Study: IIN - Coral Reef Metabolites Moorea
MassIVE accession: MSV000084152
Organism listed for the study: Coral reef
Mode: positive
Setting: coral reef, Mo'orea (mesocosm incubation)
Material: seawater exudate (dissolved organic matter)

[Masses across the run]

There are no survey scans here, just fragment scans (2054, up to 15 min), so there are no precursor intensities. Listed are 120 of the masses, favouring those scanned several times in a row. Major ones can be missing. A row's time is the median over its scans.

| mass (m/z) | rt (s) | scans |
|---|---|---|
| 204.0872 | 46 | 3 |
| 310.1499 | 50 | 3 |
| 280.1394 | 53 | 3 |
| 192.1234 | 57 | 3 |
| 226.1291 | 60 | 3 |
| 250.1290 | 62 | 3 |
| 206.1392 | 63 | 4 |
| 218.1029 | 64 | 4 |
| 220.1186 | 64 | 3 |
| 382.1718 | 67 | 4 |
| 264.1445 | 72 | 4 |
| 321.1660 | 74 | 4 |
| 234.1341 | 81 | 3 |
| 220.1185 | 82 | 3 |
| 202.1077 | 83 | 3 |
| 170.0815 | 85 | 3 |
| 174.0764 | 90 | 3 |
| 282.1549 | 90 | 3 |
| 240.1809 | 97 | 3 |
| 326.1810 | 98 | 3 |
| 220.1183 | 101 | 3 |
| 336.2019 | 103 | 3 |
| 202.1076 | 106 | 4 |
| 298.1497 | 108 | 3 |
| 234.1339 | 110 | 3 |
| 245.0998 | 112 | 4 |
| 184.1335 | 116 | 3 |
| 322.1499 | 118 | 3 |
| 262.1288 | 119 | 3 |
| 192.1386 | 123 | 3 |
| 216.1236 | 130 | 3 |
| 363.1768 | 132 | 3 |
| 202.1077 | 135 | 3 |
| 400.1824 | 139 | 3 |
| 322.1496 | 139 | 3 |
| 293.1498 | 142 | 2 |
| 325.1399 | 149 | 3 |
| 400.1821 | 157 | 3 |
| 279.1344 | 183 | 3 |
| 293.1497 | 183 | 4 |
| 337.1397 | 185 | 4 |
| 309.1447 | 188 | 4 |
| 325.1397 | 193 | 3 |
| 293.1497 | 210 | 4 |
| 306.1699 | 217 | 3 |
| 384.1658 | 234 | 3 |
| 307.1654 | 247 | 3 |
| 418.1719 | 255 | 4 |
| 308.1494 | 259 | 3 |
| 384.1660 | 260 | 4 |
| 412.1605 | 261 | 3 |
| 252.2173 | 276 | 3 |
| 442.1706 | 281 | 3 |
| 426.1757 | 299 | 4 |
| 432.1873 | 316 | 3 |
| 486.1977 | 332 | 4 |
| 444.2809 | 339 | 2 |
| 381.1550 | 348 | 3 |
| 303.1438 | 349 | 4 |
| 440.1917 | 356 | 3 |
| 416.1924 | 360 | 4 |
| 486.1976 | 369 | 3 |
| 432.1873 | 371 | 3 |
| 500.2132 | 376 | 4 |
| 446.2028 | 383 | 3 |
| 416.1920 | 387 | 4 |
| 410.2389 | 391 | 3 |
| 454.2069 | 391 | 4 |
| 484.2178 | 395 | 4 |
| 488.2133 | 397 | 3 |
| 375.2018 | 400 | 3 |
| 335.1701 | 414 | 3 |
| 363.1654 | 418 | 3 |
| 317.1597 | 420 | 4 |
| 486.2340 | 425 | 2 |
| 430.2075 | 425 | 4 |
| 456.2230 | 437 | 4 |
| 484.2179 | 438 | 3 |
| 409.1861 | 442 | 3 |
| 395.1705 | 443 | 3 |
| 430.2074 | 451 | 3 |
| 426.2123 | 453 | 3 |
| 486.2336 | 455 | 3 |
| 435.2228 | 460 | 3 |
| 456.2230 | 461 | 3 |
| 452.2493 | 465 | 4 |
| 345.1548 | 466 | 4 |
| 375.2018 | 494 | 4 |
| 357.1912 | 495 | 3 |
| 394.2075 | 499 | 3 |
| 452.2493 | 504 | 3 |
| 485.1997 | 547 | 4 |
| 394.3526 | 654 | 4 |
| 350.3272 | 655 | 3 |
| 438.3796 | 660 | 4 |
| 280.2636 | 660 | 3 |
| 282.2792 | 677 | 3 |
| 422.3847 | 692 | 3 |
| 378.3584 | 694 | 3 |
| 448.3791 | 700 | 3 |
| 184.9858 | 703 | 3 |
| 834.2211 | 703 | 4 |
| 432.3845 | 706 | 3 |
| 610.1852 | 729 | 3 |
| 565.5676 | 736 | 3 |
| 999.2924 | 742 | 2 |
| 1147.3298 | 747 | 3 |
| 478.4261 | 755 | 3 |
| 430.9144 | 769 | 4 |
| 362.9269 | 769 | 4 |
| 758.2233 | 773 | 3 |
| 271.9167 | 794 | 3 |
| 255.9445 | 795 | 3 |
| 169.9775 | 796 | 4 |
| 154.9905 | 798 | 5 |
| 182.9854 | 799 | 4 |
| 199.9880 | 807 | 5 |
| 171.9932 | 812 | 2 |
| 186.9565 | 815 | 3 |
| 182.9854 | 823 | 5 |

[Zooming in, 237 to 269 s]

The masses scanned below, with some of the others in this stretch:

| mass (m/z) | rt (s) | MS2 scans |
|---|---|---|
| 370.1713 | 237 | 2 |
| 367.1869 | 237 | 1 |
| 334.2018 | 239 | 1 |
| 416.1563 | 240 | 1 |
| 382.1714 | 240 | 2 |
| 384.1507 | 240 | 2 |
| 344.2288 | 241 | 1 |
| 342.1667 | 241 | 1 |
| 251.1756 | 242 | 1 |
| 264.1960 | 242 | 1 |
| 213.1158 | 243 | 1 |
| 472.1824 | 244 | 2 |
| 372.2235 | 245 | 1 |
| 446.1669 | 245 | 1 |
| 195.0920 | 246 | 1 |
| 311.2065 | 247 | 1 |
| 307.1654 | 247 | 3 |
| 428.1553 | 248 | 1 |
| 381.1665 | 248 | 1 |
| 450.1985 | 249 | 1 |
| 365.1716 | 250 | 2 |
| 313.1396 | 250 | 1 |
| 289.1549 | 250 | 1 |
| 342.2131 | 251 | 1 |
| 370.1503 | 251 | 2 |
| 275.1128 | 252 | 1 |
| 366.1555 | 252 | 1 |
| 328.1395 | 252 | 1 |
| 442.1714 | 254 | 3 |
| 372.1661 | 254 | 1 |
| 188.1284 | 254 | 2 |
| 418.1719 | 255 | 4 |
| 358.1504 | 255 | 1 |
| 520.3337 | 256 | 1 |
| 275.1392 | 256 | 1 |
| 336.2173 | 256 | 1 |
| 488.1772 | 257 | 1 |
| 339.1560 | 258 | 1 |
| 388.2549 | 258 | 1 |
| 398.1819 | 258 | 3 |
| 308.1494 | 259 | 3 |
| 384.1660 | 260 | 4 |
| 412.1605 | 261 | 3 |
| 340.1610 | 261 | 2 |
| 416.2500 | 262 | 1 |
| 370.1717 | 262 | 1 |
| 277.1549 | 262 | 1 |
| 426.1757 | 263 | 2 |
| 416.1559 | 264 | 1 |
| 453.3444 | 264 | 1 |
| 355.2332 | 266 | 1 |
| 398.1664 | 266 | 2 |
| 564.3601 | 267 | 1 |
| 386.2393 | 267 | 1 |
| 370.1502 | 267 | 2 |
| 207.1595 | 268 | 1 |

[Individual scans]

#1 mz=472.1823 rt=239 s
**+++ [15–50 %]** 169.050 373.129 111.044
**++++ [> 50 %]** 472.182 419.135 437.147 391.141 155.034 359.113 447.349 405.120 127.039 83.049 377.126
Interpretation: Likely formula C21H26O11 ([M+NH4]+, ion C21H30NO11+).
Annotated peaks: 472.182 C21H30NO11+ (precursor) | 419.135 C21H23O9+ | 373.129 C20H21O7+ | 359.113 C19H19O7+ | 169.050 C8H9O4+ | 155.034 C7H7O4+ | 127.039 C6H7O3+ | 111.044 C6H7O2+ | 83.049 C5H7O+

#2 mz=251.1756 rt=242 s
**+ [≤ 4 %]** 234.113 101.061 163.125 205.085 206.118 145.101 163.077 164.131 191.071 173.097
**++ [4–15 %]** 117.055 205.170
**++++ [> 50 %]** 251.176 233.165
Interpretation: Likely formula C14H22N2O2 ([M+H]+, ion C14H23N2O2+).
Annotated peaks: 251.176 C14H23N2O2+ (precursor) | 233.165 C14H21N2O+ | 205.170 C13H21N2+

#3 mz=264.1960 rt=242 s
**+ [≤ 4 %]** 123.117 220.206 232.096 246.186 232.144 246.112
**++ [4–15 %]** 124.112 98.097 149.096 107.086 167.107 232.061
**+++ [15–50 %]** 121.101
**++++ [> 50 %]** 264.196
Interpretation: The ion is C16H26NO2+.
Annotated peaks: 264.196 C16H26NO2+ (precursor) | 246.186 C16H24NO+ | 220.206 C15H26N+ | 167.107 C10H15O2+ | 149.096 C10H13O+ | 124.112 C8H14N+ | 123.117 C9H15+ | 121.101 C9H13+ | 107.086 C8H11+ | 98.097 C6H12N+

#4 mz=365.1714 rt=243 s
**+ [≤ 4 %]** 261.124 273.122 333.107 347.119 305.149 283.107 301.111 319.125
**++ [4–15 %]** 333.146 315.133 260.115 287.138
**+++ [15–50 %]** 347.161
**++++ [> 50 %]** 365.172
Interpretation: Likely formula C18H24N2O6 ([M+H]+, ion C18H25N2O6+).
Annotated peaks: 365.172 C18H25N2O6+ (precursor) | 347.161 C18H23N2O5+ | 333.146 C17H21N2O5+ | 315.133 C17H19N2O4+ | 305.149 C16H21N2O4+ | 273.122 C12H19NO6+• | 261.124 C14H17N2O3+ | 260.115 C14H16N2O3+•

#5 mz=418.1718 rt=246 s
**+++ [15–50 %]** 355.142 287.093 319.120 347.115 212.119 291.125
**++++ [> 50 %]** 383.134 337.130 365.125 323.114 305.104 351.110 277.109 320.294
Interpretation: Tentative composition C18H28NO10+. A better scan would help confirm this.

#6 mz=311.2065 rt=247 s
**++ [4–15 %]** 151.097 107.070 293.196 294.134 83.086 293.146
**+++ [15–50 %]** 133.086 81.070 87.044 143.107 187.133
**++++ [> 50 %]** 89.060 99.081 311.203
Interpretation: Candidate ion formulas, none certain: C14H31O7+, score 0.87. If right, neutral C14H30O7, [M+H]+. Assuming C14H31O7+: peaks explained: 293.196 C14H29O6+, 151.097 C6H15O4+, 143.107 C8H15O2+, 133.086 C6H13O3+, 107.070 C4H11O3+, 99.081 C6H11O+, 89.060 C4H9O2+, 87.044 C4H7O2+, 83.086 C6H11+, 81.070 C6H9+.

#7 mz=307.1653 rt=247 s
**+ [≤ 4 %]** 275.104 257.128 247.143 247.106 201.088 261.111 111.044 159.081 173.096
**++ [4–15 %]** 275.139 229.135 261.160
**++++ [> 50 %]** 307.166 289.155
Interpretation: Likely formula C16H22N2O4 ([M+H]+, ion C16H23N2O4+).
Annotated peaks: 307.166 C16H23N2O4+ (precursor) | 289.155 C16H21N2O3+ | 275.139 C15H19N2O3+ | 261.160 C15H21N2O2+ | 257.128 C15H17N2O2+

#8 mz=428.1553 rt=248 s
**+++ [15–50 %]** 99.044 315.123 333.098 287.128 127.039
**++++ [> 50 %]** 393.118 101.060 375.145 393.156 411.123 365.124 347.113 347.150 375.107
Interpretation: The ion is C19H26NO10+.
Annotated peaks: 393.118 C19H21O9+ | 375.107 C19H19O8+ | 365.124 C18H21O8+ | 347.113 C18H19O7+ | 333.098 C17H17O7+ | 315.123 C18H19O5+ | 287.128 C17H19O4+ | 127.039 C6H7O3+ | 101.060 C5H9O2+ | 99.044 C5H7O2+

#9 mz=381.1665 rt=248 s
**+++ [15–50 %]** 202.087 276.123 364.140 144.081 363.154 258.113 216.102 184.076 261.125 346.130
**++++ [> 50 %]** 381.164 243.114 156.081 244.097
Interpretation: Likely formula C18H24N2O7 ([M+H]+, ion C18H25N2O7+).
Annotated peaks: 381.164 C18H25N2O7+ (precursor) | 364.140 C18H22NO7+ | 363.154 C18H23N2O6+ | 346.130 C18H20NO6+ | 276.123 C15H18NO4+ | 258.113 C15H16NO3+ | 244.097 C14H14NO3+ | 243.114 C14H15N2O2+ | 216.102 C13H14NO2+ | 202.087 C12H12NO2+ | 184.076 C12H10NO+ | 156.081 C11H10N+ | 144.081 C10H10N+

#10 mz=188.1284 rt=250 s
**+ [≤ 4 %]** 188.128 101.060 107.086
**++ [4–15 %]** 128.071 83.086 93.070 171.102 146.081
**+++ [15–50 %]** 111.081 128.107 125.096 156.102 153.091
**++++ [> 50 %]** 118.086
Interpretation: The ion is C9H18NO3+.
Annotated peaks: 188.128 C9H18NO3+ (precursor) | 171.102 C9H15O3+ | 156.102 C8H14NO2+ | 153.091 C9H13O2+ | 146.081 C6H12NO3+ | 128.107 C7H14NO+ | 128.071 C6H10NO2+ | 125.096 C8H13O+ | 118.086 C5H12NO2+ | 111.081 C7H11O+ | 93.070 C7H9+ | 83.086 C6H11+

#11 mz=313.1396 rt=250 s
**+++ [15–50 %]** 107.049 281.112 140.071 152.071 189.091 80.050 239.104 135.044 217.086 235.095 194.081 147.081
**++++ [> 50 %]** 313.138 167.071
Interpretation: By mass alone: 167.071 C9H11O3+, 152.071 C8H10NO2+, 140.071 C7H10NO2+, 107.049 C7H7O+, 80.050 C5H6N+.

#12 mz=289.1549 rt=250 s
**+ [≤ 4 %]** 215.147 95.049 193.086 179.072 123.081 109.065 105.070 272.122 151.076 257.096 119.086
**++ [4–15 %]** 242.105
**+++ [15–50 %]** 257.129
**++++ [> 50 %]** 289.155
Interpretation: Elutes with scan 7, and together they fit one molecule, C16H22N2O4, as [M+H]+ there and [M+H-H2O]+ here. That would make the ion C16H21N2O3+.
Annotated peaks: 289.155 C16H21N2O3+ (precursor) | 257.129 C15H17N2O2+ | 242.105 C14H14N2O2+• | 193.086 C11H13O3+ | 151.076 C9H11O2+ | 123.081 C8H11O+ | 119.086 C9H11+ | 109.065 C7H9O+ | 105.070 C8H9+ | 95.049 C6H7O+

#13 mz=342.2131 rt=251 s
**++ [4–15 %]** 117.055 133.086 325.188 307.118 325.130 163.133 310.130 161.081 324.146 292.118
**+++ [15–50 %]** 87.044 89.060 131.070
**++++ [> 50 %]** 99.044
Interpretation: Likely formula C14H28O8 ([M+NH4]+, ion C14H32NO8+).
Annotated peaks: 163.133 C8H19O3+ | 161.081 C7H13O4+ | 133.086 C6H13O3+ | 131.070 C6H11O3+ | 117.055 C5H9O3+ | 99.044 C5H7O2+ | 89.060 C4H9O2+ | 87.044 C4H7O2+
Possible structures for C14H28O8 [M+NH4]+ (probability): COC(=O)CCOCCOCCOCCOCCOCCO (23%) | not listed (77%)

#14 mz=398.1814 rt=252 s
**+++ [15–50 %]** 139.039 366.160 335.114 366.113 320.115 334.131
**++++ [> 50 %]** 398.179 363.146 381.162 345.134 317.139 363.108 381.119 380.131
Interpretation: The ion is C19H28NO8+.

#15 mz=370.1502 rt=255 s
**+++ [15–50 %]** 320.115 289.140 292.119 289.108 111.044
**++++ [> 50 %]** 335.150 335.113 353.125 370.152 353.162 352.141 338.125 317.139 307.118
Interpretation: The ion is C17H24NO8+.
Annotated peaks: 370.152 C17H24NO8+ (precursor) | 338.125 C16H20NO7+ | 335.113 C17H19O7+ | 307.118 C16H19O6+ | 292.119 C15H18NO5+ | 289.108 C16H17O5+ | 111.044 C6H7O2+

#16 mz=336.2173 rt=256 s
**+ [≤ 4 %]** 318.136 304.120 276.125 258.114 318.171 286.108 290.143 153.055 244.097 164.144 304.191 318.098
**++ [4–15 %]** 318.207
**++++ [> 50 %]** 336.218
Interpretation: Likely formula C19H29NO4 ([M+H]+, ion C19H30NO4+).
Annotated peaks: 336.218 C19H30NO4+ (precursor) | 318.207 C19H28NO3+ | 304.191 C18H26NO3+ | 164.144 C11H18N+ | 153.055 C8H9O3+

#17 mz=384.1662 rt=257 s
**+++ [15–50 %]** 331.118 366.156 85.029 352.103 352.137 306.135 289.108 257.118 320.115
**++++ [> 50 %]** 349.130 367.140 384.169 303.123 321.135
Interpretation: Mass differences fit NH3 to 367.140, H2O to 366.156, H2O + NH3 to 349.130. By mass alone: 85.029 C4H5O2+.

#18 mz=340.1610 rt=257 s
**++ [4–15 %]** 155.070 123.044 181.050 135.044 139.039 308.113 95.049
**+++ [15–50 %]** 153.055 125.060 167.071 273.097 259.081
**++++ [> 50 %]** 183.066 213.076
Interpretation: Tentative composition C13H26NO9+.
Annotated peaks: 273.097 C12H17O7+ | 259.081 C11H15O7+ | 213.076 C10H13O5+ | 183.066 C9H11O4+ | 181.050 C9H9O4+ | 167.071 C9H11O3+ | 155.070 C8H11O3+ | 153.055 C8H9O3+ | 139.039 C7H7O3+ | 135.044 C8H7O2+ | 125.060 C7H9O2+ | 123.044 C7H7O2+ | 95.049 C6H7O+

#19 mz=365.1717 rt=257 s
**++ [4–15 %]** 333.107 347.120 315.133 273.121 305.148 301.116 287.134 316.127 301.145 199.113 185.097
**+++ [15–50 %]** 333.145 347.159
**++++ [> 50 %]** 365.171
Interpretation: Mass differences fit CH4O to 333.145.

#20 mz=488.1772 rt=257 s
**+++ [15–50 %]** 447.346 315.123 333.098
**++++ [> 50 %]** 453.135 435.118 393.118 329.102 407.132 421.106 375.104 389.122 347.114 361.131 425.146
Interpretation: Tentative composition C21H30NO12+.
Annotated peaks: 393.118 C19H21O9+ | 347.114 C18H19O7+ | 329.102 C18H17O6+ | 315.123 C18H19O5+

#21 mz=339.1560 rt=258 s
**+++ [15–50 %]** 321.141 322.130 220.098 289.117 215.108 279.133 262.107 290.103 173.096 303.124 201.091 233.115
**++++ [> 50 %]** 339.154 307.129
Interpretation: Mass differences fit NH3 to 322.130.

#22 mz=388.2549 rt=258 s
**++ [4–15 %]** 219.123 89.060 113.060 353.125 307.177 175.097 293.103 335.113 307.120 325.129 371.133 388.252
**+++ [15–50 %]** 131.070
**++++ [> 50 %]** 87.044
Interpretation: Tentatively Octaethylene glycol, OCCOCCOCCOCCOCCOCCOCCOCCO (C16H34O9, [M+NH4]+).
Annotated peaks: 388.252 C16H38NO9+ (precursor) | 175.097 C8H15O4+ | 131.070 C6H11O3+ | 113.060 C6H9O2+ | 89.060 C4H9O2+ | 87.044 C4H7O2+
Possible structures for C16H34O9 [M+NH4]+ (probability): Octaethylene glycol, OCCOCCOCCOCCOCCOCCOCCOCCO (56%) | not listed (44%)

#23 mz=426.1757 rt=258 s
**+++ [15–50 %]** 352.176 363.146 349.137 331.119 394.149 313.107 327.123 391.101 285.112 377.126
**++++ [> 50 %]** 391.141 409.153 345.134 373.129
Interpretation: The ion is C20H28NO9+.
Annotated peaks: 394.149 C19H24NO8+ | 373.129 C20H21O7+ | 352.176 C18H26NO6+ | 349.137 C14H23NO9+• | 345.134 C19H21O6+ | 327.123 C19H19O5+ | 313.107 C18H17O5+ | 285.112 C17H17O4+

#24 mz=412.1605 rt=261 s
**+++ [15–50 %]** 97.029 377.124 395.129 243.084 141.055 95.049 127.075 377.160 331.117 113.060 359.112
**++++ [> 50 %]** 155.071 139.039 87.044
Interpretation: The ion is C19H26NO9+. A better scan would help confirm this.
Annotated peaks: 377.124 C19H21O8+ | 359.112 C19H19O7+ | 331.117 C18H19O6+ | 155.071 C8H11O3+ | 141.055 C7H9O3+ | 139.039 C7H7O3+ | 127.075 C7H11O2+ | 113.060 C6H9O2+ | 97.029 C5H5O2+ | 95.049 C6H7O+ | 87.044 C4H7O2+

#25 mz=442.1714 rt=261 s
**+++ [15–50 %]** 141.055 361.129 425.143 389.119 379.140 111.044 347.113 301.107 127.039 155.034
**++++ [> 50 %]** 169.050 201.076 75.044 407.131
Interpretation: Tentative composition C20H28NO10+.
Annotated peaks: 379.140 C19H23O8+ | 361.129 C19H21O7+ | 347.113 C18H19O7+ | 301.107 C17H17O5+ | 201.076 C9H13O5+ | 169.050 C8H9O4+ | 155.034 C7H7O4+ | 141.055 C7H9O3+ | 127.039 C6H7O3+ | 111.044 C6H7O2+ | 75.044 C3H7O2+

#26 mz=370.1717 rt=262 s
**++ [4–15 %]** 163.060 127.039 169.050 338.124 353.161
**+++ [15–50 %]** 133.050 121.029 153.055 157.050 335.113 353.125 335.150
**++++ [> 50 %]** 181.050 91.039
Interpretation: By mass alone: 169.050 C8H9O4+, 163.060 C6H11O5+, 157.050 C7H9O4+, 153.055 C8H9O3+, 133.050 C5H9O4+, 127.039 C6H7O3+, 91.039 C3H7O3+.

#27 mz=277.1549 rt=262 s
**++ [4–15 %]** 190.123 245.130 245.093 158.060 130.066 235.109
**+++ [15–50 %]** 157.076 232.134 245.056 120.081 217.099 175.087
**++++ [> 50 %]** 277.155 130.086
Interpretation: Tentative composition C15H21N2O3+.
Annotated peaks: 277.155 C15H21N2O3+ (precursor) | 245.130 C14H17N2O2+ | 235.109 C12H15N2O3+ | 232.134 C14H18NO2+ | 190.123 C12H16NO+ | 175.087 C10H11N2O+ | 158.060 C10H8NO+ | 157.076 C10H9N2+ | 130.086 C6H12NO2+ | 130.066 C9H8N+ | 120.081 C8H10N+

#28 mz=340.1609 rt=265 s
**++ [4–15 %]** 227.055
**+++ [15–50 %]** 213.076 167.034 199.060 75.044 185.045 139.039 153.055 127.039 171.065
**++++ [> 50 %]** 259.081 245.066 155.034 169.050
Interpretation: Likely formula C13H22O9 ([M+NH4]+, ion C13H26NO9+).
Annotated peaks: 259.081 C11H15O7+ | 245.066 C10H13O7+ | 227.055 C10H11O6+ | 213.076 C10H13O5+ | 185.045 C8H9O5+ | 171.065 C8H11O4+ | 169.050 C8H9O4+ | 167.034 C8H7O4+ | 155.034 C7H7O4+ | 153.055 C8H9O3+ | 139.039 C7H7O3+ | 127.039 C6H7O3+ | 75.044 C3H7O2+

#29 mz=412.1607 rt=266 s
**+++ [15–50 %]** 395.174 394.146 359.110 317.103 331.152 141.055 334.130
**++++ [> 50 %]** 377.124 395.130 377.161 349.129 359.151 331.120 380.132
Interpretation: The ion is C19H26NO9+.

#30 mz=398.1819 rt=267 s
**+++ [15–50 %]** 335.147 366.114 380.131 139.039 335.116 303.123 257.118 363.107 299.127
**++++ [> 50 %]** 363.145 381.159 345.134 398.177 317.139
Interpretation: Mass differences fit H2O + NH3 to 363.145. By mass alone: 139.039 C7H7O3+.

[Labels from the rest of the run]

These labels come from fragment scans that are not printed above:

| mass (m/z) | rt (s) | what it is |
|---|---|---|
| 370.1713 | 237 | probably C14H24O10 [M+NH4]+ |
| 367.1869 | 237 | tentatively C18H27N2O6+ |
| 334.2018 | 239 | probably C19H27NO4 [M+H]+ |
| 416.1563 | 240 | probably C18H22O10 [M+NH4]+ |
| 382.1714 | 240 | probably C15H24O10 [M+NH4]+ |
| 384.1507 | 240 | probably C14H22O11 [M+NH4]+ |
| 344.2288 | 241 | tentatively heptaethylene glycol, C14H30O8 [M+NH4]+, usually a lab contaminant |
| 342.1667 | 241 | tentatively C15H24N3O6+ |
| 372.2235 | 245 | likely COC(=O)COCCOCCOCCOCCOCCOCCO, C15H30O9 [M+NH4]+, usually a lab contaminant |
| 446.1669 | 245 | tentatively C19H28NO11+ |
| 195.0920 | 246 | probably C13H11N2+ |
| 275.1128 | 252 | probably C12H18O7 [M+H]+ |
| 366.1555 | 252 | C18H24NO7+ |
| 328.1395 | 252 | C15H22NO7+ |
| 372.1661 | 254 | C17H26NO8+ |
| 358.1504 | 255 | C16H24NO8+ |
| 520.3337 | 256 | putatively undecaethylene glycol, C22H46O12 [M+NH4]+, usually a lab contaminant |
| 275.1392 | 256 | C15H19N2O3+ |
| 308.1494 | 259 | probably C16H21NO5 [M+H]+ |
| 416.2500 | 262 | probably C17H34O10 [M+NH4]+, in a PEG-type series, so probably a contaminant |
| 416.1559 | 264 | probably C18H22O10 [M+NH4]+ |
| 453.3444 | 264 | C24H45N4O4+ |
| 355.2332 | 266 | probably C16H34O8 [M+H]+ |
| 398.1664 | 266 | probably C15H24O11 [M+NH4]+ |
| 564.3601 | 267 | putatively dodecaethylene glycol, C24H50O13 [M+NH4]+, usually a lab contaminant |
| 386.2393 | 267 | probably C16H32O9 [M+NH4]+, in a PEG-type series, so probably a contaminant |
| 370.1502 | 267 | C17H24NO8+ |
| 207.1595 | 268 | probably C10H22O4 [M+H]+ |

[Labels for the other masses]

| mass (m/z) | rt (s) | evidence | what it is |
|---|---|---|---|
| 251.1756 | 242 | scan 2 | probably C14H22N2O2 [M+H]+ |
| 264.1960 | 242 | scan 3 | C16H26NO2+ |
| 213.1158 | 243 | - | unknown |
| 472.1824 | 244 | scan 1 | probably C21H26O11 [M+NH4]+ |
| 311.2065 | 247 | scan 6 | unknown |
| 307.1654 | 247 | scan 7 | probably C16H22N2O4 [M+H]+ |
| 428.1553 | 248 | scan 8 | C19H26NO10+ |
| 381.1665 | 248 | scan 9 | probably C18H24N2O7 [M+H]+ |
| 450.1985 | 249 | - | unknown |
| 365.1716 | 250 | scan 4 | probably C18H24N2O6 [M+H]+ |
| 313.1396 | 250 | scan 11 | unknown |
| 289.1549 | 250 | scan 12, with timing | probably [M+H-H2O]+ of the molecule that gives 307.1654 (C16H22N2O4) |
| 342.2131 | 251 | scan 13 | probably C14H28O8 [M+NH4]+, in a PEG-type series, so probably a contaminant |
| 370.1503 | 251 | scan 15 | C17H24NO8+ |
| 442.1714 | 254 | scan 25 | tentatively C20H28NO10+ |
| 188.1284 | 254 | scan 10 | C9H18NO3+ |
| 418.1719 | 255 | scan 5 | tentatively C18H28NO10+ |
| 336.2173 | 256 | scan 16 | probably C19H29NO4 [M+H]+ |
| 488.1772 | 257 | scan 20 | tentatively C21H30NO12+ |
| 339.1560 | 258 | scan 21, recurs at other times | unknown (perhaps background, or a peak's tail) |
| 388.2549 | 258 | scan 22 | tentatively Octaethylene glycol, C16H34O9 [M+NH4]+, usually a lab contaminant |
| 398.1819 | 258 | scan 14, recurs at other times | probably C19H28NO8+ (perhaps background, or a peak's tail) |
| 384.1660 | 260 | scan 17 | unknown |
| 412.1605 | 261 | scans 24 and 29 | probably C19H26NO9+ |
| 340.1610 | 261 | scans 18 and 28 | probably C13H22O9 [M+NH4]+ |
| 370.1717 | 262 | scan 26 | unknown |
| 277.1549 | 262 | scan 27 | tentatively C15H21N2O3+ |
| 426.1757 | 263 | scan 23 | C20H28NO9+ |

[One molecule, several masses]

- At 247 s, 2 masses probably come from one molecule, C16H22N2O4: 307.1654 [M+H]+ and 289.1549 [M+H-H2O]+.